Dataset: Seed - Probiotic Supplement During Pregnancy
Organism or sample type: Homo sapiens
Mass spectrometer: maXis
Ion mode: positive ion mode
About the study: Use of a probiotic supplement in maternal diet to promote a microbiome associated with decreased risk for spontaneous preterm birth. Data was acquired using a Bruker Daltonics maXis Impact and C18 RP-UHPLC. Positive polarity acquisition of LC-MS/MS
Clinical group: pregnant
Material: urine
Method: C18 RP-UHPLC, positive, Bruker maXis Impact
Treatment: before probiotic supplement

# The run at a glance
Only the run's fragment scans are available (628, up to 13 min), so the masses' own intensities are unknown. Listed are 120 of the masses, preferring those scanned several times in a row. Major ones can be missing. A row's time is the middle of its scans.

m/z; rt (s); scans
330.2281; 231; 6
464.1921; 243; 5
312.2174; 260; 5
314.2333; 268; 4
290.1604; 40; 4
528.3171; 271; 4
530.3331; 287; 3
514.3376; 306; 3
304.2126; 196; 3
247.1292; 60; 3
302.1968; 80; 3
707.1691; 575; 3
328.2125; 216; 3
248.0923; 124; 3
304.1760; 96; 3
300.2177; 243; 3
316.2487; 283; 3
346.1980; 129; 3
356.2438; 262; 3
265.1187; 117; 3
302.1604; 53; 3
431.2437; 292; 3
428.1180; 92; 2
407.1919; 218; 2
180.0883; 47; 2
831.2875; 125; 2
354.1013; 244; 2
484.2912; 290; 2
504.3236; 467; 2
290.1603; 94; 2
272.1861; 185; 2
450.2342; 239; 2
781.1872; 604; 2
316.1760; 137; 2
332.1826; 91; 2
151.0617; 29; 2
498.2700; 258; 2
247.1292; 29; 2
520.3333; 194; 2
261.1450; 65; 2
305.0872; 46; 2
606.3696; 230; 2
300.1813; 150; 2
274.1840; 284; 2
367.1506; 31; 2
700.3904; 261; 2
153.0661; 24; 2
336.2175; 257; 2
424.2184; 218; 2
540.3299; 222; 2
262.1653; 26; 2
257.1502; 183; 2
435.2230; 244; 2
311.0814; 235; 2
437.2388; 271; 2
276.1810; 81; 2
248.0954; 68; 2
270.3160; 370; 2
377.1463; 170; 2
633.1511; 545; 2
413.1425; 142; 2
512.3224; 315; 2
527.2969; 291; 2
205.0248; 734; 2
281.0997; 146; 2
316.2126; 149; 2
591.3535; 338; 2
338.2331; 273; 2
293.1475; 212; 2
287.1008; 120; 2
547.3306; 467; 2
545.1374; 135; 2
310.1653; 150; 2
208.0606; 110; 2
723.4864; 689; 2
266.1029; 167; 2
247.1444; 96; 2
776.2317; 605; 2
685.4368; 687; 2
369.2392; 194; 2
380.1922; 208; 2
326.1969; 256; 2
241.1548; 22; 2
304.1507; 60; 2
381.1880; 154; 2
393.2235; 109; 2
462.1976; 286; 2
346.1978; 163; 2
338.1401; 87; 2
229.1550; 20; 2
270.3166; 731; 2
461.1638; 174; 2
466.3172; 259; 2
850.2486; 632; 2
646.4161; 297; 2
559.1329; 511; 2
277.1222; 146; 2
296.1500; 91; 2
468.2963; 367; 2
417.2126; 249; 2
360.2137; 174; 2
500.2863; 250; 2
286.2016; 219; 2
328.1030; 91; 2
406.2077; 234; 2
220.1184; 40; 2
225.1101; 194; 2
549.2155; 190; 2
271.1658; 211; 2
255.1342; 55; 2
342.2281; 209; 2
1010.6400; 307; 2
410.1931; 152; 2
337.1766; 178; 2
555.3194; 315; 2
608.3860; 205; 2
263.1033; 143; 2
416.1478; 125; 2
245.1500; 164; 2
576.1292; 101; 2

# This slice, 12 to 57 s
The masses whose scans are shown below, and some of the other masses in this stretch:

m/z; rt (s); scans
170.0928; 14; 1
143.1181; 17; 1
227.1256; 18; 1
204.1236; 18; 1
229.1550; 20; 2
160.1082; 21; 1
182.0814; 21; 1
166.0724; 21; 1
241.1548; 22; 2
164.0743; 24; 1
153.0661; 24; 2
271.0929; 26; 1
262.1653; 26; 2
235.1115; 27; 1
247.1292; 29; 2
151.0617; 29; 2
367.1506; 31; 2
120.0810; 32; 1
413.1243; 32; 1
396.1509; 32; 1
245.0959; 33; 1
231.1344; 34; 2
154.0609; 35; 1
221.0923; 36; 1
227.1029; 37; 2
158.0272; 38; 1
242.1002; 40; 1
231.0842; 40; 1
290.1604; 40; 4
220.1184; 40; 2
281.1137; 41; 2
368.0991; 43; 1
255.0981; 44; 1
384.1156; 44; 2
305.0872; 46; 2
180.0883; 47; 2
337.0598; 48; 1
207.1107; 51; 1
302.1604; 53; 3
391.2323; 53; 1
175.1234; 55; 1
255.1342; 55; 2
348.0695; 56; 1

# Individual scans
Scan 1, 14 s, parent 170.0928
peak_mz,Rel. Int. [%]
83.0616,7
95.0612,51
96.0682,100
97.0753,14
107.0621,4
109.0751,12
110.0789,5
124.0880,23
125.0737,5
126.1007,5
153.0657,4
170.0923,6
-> Tentatively 3-methylhistidine, Cn1cncc1CC(N)C(=O)O (C7H11N3O2, [M+H]+). This scan alone may not settle the call. Estimated probability 0.55.
Assigned peaks:
  170.0923 precursor
  153.0657 C7H9N2O2+ (loss of NH3)
  124.0880 C6H10N3+ (loss of CH2O2)
  97.0753 C5H9N2+ (loss of C2H3NO2)
  95.0612 C5H7N2+ (loss of C2H5NO2)
Ranked candidates for C7H11N3O2 [M+H]+:
  3-methylhistidine, Cn1cncc1CC(N)C(=O)O, p=0.55
  1-Methyl-L-histidine, Cn1cnc(CC(N)C(=O)O)c1, p=0.17
  none of these, p=0.28

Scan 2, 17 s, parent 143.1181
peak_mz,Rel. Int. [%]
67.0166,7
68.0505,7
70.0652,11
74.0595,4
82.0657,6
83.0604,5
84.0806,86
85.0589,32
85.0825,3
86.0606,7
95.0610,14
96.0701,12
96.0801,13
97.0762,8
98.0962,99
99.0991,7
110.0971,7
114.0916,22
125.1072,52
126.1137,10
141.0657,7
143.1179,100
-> Ion formula C7H15N2O+; adduct and structure open. Estimated probability 0.99.
Assigned peaks:
  143.1179 precursor
  125.1072 C7H13N2+ (loss of H2O)
  114.0916 C6H12NO+ (loss of CH3N)
  98.0962 C6H12N+ (loss of CH3NO)
  97.0762 C5H9N2+ (loss of C2H6O)
  96.0801 C6H10N+ (loss of CH5NO)
  95.0610 C5H7N2+
  84.0806 C5H10N+ (loss of C2H5NO)
  83.0604 C4H7N2+ (loss of C3H8O)
  82.0657 C5H8N+ (loss of C2H7NO)
  74.0595 C3H8NO+ (loss of C4H7N)
  70.0652 C4H8N+ (loss of C3H7NO)
  68.0505 C4H6N+ (loss of C3H9NO)

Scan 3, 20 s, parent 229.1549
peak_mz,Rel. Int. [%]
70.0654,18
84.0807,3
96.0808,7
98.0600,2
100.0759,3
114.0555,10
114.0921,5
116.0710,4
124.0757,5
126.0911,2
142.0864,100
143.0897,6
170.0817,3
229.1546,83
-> Tentatively Tmap, CC(C(=O)N1CCCC1C(=O)[O-])[N+](C)(C)C (C11H21N2O3, [M]+). Estimated probability 0.68.
Assigned peaks:
  229.1546 precursor
  142.0864 C7H12NO2+ (loss of C4H9NO)
  124.0757 C7H10NO+ (loss of C4H11NO2)
  114.0921 C6H12NO+ (loss of C5H9NO2)
  114.0555 C5H8NO2+ (loss of C6H13NO)
  96.0808 C6H10N+ (loss of C5H11NO3)
  70.0654 C4H8N+ (loss of C7H13NO3)
Ranked candidates:
  Tmap, CC(C(=O)N1CCCC1C(=O)[O-])[N+](C)(C)C as [M]+, p=0.68
  C[N+](C)(C)CCC(=O)N1CCCC1C(=O)O as [M]+ (in silico), p=0.03
  none of these, p=0.29

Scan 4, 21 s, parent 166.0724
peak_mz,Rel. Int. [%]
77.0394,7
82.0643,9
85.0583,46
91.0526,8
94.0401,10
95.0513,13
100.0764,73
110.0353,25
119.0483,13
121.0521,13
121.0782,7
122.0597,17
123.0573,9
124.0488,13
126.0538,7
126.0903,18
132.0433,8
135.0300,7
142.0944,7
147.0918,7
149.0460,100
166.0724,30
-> Ion formula C6H8N5O+; adduct and structure open. This scan alone may not settle the call.

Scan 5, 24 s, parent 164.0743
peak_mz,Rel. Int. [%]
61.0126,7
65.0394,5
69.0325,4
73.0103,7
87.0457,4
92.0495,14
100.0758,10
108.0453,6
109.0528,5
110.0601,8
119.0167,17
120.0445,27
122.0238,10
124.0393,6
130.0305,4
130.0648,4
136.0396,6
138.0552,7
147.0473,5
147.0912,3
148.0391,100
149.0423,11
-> Tentative composition C6H14NO2S+. Much of the strong signal is not assigned to this ion.

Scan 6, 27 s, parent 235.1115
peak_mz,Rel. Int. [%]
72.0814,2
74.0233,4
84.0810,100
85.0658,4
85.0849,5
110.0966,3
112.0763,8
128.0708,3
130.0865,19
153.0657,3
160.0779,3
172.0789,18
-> C9H19N2O3S+; most likely C9H18N2O3S as [M+H]+. No structure assigned. Estimated probability 0.94.
Assigned peaks:
  172.0789 C8H14NOS+ (loss of CH5NO2)
  130.0865 C6H12NO2+ (loss of C3H7NOS)
  112.0763 C6H10NO+ (loss of C3H9NO2S)
  85.0658 C5H9O+ (loss of C4H10N2O2S)
  84.0810 C5H10N+ (loss of C4H9NO3S)

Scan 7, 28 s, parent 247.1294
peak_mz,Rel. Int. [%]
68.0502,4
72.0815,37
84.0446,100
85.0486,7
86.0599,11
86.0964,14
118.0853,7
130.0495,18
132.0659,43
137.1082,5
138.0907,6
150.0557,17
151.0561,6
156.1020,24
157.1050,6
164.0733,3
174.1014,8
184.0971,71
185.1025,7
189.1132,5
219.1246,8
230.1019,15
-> Tentatively gamma-glutamylvaline, CC(C)C(NC(=O)CCC(N)C(=O)O)C(=O)O (C10H18N2O5, [M+H]+). Estimated probability 0.52. Likely class: Carboxylic acids and derivatives.
Assigned peaks:
  230.1019 C10H16NO5+ (loss of NH3)
  189.1132 C9H17O4+ (loss of CH2N2O)
  184.0971 C9H14NO3+ (loss of CH5NO2)
  156.1020 C8H14NO2+ (loss of C2H5NO3)
  150.0557 C8H8NO2+
  138.0907 C8H12NO+ (loss of C2H7NO4)
  137.1082 C8H13N2+ (loss of C2H6O5)
  132.0659 C5H10NO3+ (loss of C5H9NO2)
  130.0495 C5H8NO3+ (loss of C5H11NO2)
  86.0964 C5H12N+ (loss of C5H7NO5)
  86.0599 C4H8NO+ (loss of C6H11NO4)
  84.0446 C4H6NO+ (loss of C6H13NO4)
  72.0815 C4H10N+ (loss of C6H9NO5)
Ranked candidates for C10H18N2O5 [M+H]+:
  gamma-glutamylvaline, CC(C)C(NC(=O)CCC(N)C(=O)O)C(=O)O, p=0.52
  2-amino-5-[[(1S)-1-carboxybutyl]amino]-5-oxopentanoic acid, CCCC(NC(=O)CCC(N)C(=O)O)C(=O)O, p=0.04
  H-glu-val-oh, CC(C)C(NC(=O)C(N)CCC(=O)O)C(=O)O, p=0.03
  none of these, p=0.41

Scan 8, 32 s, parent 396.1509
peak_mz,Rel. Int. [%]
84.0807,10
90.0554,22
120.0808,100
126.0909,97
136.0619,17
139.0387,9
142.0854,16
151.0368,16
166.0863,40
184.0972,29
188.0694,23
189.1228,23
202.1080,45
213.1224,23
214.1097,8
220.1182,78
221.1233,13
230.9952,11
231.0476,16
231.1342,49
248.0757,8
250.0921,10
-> C15H26NO11+; most likely C15H25NO11 as [M+H]+. No structure assigned. Estimated probability 0.91.
Assigned peaks:
  250.0921 C9H16NO7+ (loss of C6H10O4)
  220.1182 C9H18NO5+ (loss of C6H8O6)
  202.1080 C9H16NO4+ (loss of C6H10O7)
  184.0972 C9H14NO3+
  166.0863 C9H12NO2+
  139.0387 C7H7O3+
  126.0909 C7H12NO+
  120.0808 C8H10N+
  90.0554 C3H8NO2+
  84.0807 C5H10N+
Ranked candidates for C15H25NO11 [M+H]+:
  CC(C)(CO)C(O)C(=O)NCCC(=O)OC1OC(C(=O)O)C(O)C(O)C1O (in silico), p=0.17
  none of these, p=0.83

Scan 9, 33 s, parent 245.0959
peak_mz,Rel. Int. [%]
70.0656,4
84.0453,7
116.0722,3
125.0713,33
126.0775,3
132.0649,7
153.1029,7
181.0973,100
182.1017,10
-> [M+H]+ of C10H16N2O3S; a weak lead is Cyclo(L-Pro-OMet), C[S+]([O-])CCC1NC(=O)C2CCCN2C1=O or something close to it. Estimated probability 0.61.
Assigned peaks:
  181.0973 C9H13N2O2+ (loss of CH4OS)
  153.1029 C8H13N2O+ (loss of C2H4O2S)
  132.0649 C5H10NO3+ (loss of C5H7NS)
  125.0713 C6H9N2O+ (loss of C4H8O2S)
  84.0453 C4H6NO+ (loss of C6H11NO2S)

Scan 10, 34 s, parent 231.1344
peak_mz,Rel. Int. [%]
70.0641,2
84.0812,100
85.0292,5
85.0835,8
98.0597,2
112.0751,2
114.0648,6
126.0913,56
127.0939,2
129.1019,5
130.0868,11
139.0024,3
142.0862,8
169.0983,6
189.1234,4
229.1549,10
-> Likely N,N'-Diacetyl-lysine, CC(=O)NCCCCC(NC(C)=O)C(=O)O (C10H18N2O4, [M+H]+). Estimated probability 0.74. Likely class: Carboxylic acids and derivatives.
Assigned peaks:
  189.1234 C8H17N2O3+ (loss of C2H2O)
  169.0983 C8H13N2O2+ (loss of C2H6O2)
  142.0862 C7H12NO2+ (loss of C3H7NO2)
  130.0868 C6H12NO2+ (loss of C4H7NO2)
  129.1019 C6H13N2O+ (loss of C4H6O3)
  126.0913 C7H12NO+ (loss of C3H7NO3)
  85.0292 C4H5O2+ (loss of C6H14N2O2)
  84.0812 C5H10N+ (loss of C5H9NO4)
Ranked candidates for C10H18N2O4 [M+H]+:
  N,N'-Diacetyl-lysine, CC(=O)NCCCCC(NC(C)=O)C(=O)O, p=0.74
  none of these, p=0.26

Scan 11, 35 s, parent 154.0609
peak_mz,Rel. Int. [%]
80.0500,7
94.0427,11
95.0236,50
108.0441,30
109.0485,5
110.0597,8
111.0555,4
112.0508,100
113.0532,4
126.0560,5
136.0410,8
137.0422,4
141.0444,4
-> C6H8N3O2+; most likely C6H7N3O2 as [M+H]+. No structure assigned. Estimated probability 0.97.
Assigned peaks:
  112.0508 C4H6N3O+ (loss of C2H2O)
  95.0236 C4H3N2O+ (loss of C2H5NO)
  80.0500 C5H6N+ (loss of CH2N2O2)
Ranked candidates for C6H7N3O2 [M+H]+:
  N-(2-oxo-1H-pyrimidin-6-yl)acetamide, CC(=O)Nc1ccnc(=O)[nH]1, p=0.49
  1-acetyl-4-aminopyrimidin-2-one, CC(=O)n1ccc(N)nc1=O, p=0.03
  none of these, p=0.48

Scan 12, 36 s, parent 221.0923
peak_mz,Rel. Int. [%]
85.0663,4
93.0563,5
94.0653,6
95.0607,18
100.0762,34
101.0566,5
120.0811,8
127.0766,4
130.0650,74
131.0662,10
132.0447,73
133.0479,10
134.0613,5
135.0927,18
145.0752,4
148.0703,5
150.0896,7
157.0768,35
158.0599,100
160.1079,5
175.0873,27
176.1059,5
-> Tentatively Oxindolylalanine, NC(CC1C(=O)Nc2ccccc21)C(=O)O (C11H12N2O3, [M+H]+). Estimated probability 0.53.
Assigned peaks:
  175.0873 C10H11N2O+ (loss of CH2O2)
  158.0599 C10H8NO+ (loss of CH5NO2)
  157.0768 C10H9N2+ (loss of CH2O2 + H2O)
  135.0927 C8H11N2+ (loss of C3H2O3)
  132.0447 C8H6NO+ (loss of C3H7NO2)
  130.0650 C9H8N+ (loss of C2H5NO3)
  127.0766 C7H11O2+ (loss of C4H2N2O)
  120.0811 C8H10N+ (loss of C3H3NO3)
  100.0762 C5H10NO+ (loss of C6H3NO2)
  95.0607 C5H7N2+ (loss of C6H6O3)
  94.0653 C6H8N+ (loss of C5H5NO3)
Ranked candidates for C11H12N2O3 [M+H]+:
  Oxindolylalanine, NC(CC1C(=O)Nc2ccccc21)C(=O)O, p=0.53
  2-amino-3-(3-hydroxyindol-3-yl)propanoic acid, NC(CC1(O)C=Nc2ccccc21)C(=O)O, p=0.03
  NC1CC2(O)C(O)c3ccccc3N2C1=O (in silico), p=0.03
  none of these, p=0.41

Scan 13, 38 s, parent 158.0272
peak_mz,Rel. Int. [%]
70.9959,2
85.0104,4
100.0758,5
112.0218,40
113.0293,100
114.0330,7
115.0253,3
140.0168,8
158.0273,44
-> Likely Cc1ncsc1CC(=O)O (C6H7NO2S, [M+H]+). Estimated probability 0.74.
Assigned peaks:
  158.0273 precursor
  140.0168 C6H6NOS+ (loss of H2O)
  112.0218 C5H6NS+ (loss of CH2O2)
Ranked candidates for C6H7NO2S [M+H]+:
  Cc1ncsc1CC(=O)O, p=0.74
  none of these, p=0.26

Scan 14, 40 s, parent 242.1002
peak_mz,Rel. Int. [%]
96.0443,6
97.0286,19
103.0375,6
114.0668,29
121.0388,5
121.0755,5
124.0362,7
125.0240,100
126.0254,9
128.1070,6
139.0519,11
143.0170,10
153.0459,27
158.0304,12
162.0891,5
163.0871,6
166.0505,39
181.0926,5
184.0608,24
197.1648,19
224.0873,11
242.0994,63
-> Likely pantothenic acid, CC(C)(CO)C(O)C(=O)NCCC(=O)O (C9H17NO5, [M+Na]+). This ion alone may not settle the call. Estimated probability 0.88.
Assigned peaks:
  242.0994 precursor
  162.0891 C8H13NNaO+ (loss of CH4O4)
  128.1070 C7H14NO+ (loss of C2H3NaO4)
  125.0240 C6H5O3+
  124.0362 C4H7NNaO2+ (loss of C5H10O3)
  97.0286 C5H5O2+
  96.0443 C5H6NO+

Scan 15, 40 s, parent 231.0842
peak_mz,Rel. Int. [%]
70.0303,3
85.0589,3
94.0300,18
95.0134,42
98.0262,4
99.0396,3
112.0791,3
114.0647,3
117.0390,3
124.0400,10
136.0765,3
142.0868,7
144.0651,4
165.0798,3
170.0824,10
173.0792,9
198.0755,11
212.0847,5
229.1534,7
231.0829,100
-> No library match. No confident formula. Fragments with one fitting formula: 124.0400 C6H6NO2+.

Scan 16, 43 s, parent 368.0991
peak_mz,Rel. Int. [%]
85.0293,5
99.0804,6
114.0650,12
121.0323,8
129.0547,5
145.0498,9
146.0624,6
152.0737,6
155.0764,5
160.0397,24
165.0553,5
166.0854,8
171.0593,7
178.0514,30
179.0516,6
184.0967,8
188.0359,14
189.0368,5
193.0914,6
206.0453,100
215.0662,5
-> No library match. No confident formula. Mass differences fit C6H10O5 to 206.0453, C6H12O6 to 188.0359. Fragments with one fitting formula: 145.0498 C6H9O4+, 129.0547 C6H9O3+, 99.0804 C6H11O+.

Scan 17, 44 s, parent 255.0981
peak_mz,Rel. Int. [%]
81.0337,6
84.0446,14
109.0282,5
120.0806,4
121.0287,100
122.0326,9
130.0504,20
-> Tentative composition C11H15N2O5+. This spectrum alone may not be enough to confirm it. Estimated probability 0.82.
Assigned peaks:
  130.0504 C5H8NO3+ (loss of C6H7NO2)
  121.0287 C7H5O2+ (loss of C4H10N2O3)
  120.0806 C8H10N+ (loss of C3H5NO5)
  109.0282 C6H5O2+ (loss of C5H10N2O3)
  84.0446 C4H6NO+ (loss of C7H9NO4)
  81.0337 C5H5O+ (loss of C6H10N2O4)

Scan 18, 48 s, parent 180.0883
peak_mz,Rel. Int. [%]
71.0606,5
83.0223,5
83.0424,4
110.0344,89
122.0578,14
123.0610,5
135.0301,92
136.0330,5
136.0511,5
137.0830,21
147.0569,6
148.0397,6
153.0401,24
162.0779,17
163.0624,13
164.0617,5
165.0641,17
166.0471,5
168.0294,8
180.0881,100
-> C7H10N5O+; most likely C7H9N5O as [M+H]+. No structure assigned. Estimated probability 0.99. Likely class: Imidazopyrimidines.
Assigned peaks:
  180.0881 precursor
  165.0641 C6H7N5O+•
  163.0624 C7H7N4O+ (loss of NH3)
  162.0779 C7H8N5+ (loss of H2O)
  137.0830 C6H9N4+ (loss of HNCO)
  136.0511 C6H6N3O+ (loss of CH4N2)
  135.0301 C5H3N4O+ (loss of C2H7N)
  110.0344 C4H4N3O+ (loss of C3H6N2)
  71.0606 C3H7N2+ (loss of C4H3N3O)
Ranked candidates for C7H9N5O [M+H]+:
  CN(C)c1nc2nc[nH]c2c(=O)[nH]1, p=0.32
  none of these, p=0.68

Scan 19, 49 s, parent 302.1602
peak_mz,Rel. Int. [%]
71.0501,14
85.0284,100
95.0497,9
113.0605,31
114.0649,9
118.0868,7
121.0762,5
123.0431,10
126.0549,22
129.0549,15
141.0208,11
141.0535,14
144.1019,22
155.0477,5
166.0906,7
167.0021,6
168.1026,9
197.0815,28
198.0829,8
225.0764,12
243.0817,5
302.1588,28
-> Lipid: CAR 7:2;O2 (C14H23NO6, [M+H]+). The places of the oxygens and of any double bond are not determined.
Assigned peaks:
  302.1588 precursor
  225.0764 C11H13O5+
  197.0815 C10H13O4+ (loss of C4H11NO2)
  168.1026 C9H14NO2+ (loss of C5H10O4)
  144.1019 C7H14NO2+ (loss of C7H10O4)
  129.0549 C6H9O3+ (loss of C8H15NO3)
  126.0549 C6H8NO2+ (loss of C8H16O4)
  118.0868 C5H12NO2+ (loss of C9H12O4)
  113.0605 C6H9O2+ (loss of C8H15NO4)
  95.0497 C6H7O+
  85.0284 C4H5O2+
  71.0501 C4H7O+

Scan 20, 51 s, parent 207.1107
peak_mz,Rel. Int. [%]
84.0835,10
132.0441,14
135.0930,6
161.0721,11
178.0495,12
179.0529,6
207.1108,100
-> Ion formula C9H16N2NaO2+; adduct and structure open. This ion alone may not settle the call.

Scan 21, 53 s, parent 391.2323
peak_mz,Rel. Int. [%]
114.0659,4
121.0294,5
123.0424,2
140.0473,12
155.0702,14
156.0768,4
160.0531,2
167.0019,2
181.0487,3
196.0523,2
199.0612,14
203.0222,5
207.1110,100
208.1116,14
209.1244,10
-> Tentative composition C18H32N4NaO4+. Estimated probability 0.73.
Assigned peaks:
  209.1244 C6H17N4O4+ (loss of C12H15Na)
  207.1110 C9H16N2NaO2+ (loss of C9H16N2O2)
  155.0702 C8H11O3+
  140.0473 C8H7NNa+
  121.0294 C7H5O2+
  114.0659 C4H8N3O+

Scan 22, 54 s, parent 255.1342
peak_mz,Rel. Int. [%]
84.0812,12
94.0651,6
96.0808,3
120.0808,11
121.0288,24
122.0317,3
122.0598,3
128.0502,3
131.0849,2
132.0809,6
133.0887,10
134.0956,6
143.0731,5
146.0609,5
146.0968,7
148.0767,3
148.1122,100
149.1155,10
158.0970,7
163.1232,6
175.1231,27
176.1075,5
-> C12H19N2O4+; most likely C12H18N2O4 as [M+H]+. No structure assigned. Estimated probability 0.89.
Assigned peaks:
  176.1075 C11H14NO+ (loss of CH5NO3)
  175.1231 C11H15N2+ (loss of CH4O4)
  163.1232 C10H15N2+ (loss of C2H4O4)
  158.0970 C11H12N+
  148.1122 C10H14N+ (loss of C2H5NO4)
  146.0968 C10H12N+ (loss of C2H7NO4)
  146.0609 C9H8NO+
  133.0887 C9H11N+•
  132.0809 C9H10N+ (loss of C3H9NO4)
  121.0288 C7H5O2+ (loss of C5H14N2O2)
  120.0808 C8H10N+ (loss of C4H9NO4)
  94.0651 C6H8N+ (loss of C6H11NO4)
  84.0812 C5H10N+ (loss of C7H9NO4)

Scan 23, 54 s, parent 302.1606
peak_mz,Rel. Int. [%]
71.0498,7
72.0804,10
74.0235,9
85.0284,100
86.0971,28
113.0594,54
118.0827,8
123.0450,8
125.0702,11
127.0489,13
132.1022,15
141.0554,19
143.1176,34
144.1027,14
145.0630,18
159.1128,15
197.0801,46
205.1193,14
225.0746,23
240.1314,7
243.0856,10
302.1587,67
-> Level 3: CAR 7:2;O2 | C14H23NO6 | [M+H]+. Only the carbons, unsaturation and extra oxygens of the chain are known.
Assigned peaks:
  302.1587 precursor
  144.1027 C7H14NO2+ (loss of C7H10O4)
  141.0554 C7H9O3+ (loss of C7H15NO3)
  132.1022 C6H14NO2+ (loss of C8H10O4)
  123.0450 C7H7O2+ (loss of C7H17NO4)
  113.0594 C6H9O2+ (loss of C8H15NO4)
  86.0971 C5H12N+
  85.0284 C4H5O2+
  74.0235 C2H4NO2+
  72.0804 C4H10N+
  71.0498 C4H7O+

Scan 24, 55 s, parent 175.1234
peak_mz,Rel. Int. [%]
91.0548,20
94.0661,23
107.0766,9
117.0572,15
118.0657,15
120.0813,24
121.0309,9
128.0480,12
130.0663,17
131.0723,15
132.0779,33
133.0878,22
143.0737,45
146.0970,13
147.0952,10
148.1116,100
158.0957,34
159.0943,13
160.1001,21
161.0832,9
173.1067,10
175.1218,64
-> C11H15N2+; most likely C11H14N2 as [M+H]+. No structure assigned. Estimated probability 0.85.
Assigned peaks:
  175.1218 precursor
  160.1001 C10H12N2+•
  158.0957 C11H12N+ (loss of NH3)
  148.1116 C10H14N+ (loss of HCN)
  146.0970 C10H12N+ (loss of CH3N)
  143.0737 C10H9N+•
  131.0723 C9H9N+•
  130.0663 C9H8N+ (loss of C2H7N)
  120.0813 C8H10N+ (loss of C3H5N)
  118.0657 C8H8N+ (loss of C3H7N)
  117.0572 C8H7N+•
  94.0661 C6H8N+ (loss of C5H7N)
  91.0548 C7H7+ (loss of C4H8N2)

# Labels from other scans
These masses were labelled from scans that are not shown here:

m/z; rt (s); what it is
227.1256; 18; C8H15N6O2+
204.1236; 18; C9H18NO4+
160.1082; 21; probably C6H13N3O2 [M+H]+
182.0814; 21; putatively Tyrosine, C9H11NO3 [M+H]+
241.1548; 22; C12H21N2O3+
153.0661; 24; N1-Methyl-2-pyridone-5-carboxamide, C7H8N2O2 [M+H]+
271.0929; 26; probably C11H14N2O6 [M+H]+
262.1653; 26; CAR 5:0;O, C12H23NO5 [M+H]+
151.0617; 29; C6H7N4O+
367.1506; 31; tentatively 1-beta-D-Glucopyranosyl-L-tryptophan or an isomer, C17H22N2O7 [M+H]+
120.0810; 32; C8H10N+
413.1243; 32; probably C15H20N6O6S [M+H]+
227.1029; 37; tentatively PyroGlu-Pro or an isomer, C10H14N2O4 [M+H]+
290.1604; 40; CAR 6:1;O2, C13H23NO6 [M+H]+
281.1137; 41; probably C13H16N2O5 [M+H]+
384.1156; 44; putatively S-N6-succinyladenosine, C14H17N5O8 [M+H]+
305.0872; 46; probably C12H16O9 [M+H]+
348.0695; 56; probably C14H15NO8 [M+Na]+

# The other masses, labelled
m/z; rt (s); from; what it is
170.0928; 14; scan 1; tentatively 3-methylhistidine, C7H11N3O2 [M+H]+
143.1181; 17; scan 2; C7H15N2O+
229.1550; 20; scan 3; tentatively Tmap, C11H21N2O3 [M]+
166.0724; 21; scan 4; probably C6H8N5O+
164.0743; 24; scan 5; tentatively C6H14NO2S+ (the spectrum may be mixed)
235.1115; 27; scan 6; probably C9H18N2O3S [M+H]+
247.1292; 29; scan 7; tentatively gamma-glutamylvaline, C10H18N2O5 [M+H]+
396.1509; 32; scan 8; probably C15H25NO11 [M+H]+
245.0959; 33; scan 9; tentatively Cyclo(L-Pro-OMet) or an isomer, C10H16N2O3S [M+H]+
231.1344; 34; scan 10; likely N,N'-Diacetyl-lysine, C10H18N2O4 [M+H]+
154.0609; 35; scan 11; probably C6H7N3O2 [M+H]+
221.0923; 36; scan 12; tentatively Oxindolylalanine, C11H12N2O3 [M+H]+
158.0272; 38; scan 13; likely Cc1ncsc1CC(=O)O, C6H7NO2S [M+H]+
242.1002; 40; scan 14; likely pantothenic acid, C9H17NO5 [M+Na]+
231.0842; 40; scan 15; unknown
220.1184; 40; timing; probably [M+H]+ of the molecule that gives 242.1002 (likely pantothenic acid)
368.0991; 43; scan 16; unknown
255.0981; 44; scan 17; tentatively C11H15N2O5+
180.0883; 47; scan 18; probably C7H9N5O [M+H]+
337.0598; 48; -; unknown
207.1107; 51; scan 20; probably C9H16N2NaO2+
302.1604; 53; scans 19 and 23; CAR 7:2;O2, C14H23NO6 [M+H]+
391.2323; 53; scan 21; tentatively C18H32N4NaO4+
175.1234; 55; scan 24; probably C11H14N2 [M+H]+
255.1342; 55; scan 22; probably C12H18N2O4 [M+H]+

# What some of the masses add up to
- At 40 s, 2 masses probably come from one molecule, likely pantothenic acid (C9H17NO5): 242.1002 [M+Na]+ and 220.1184 [M+H]+.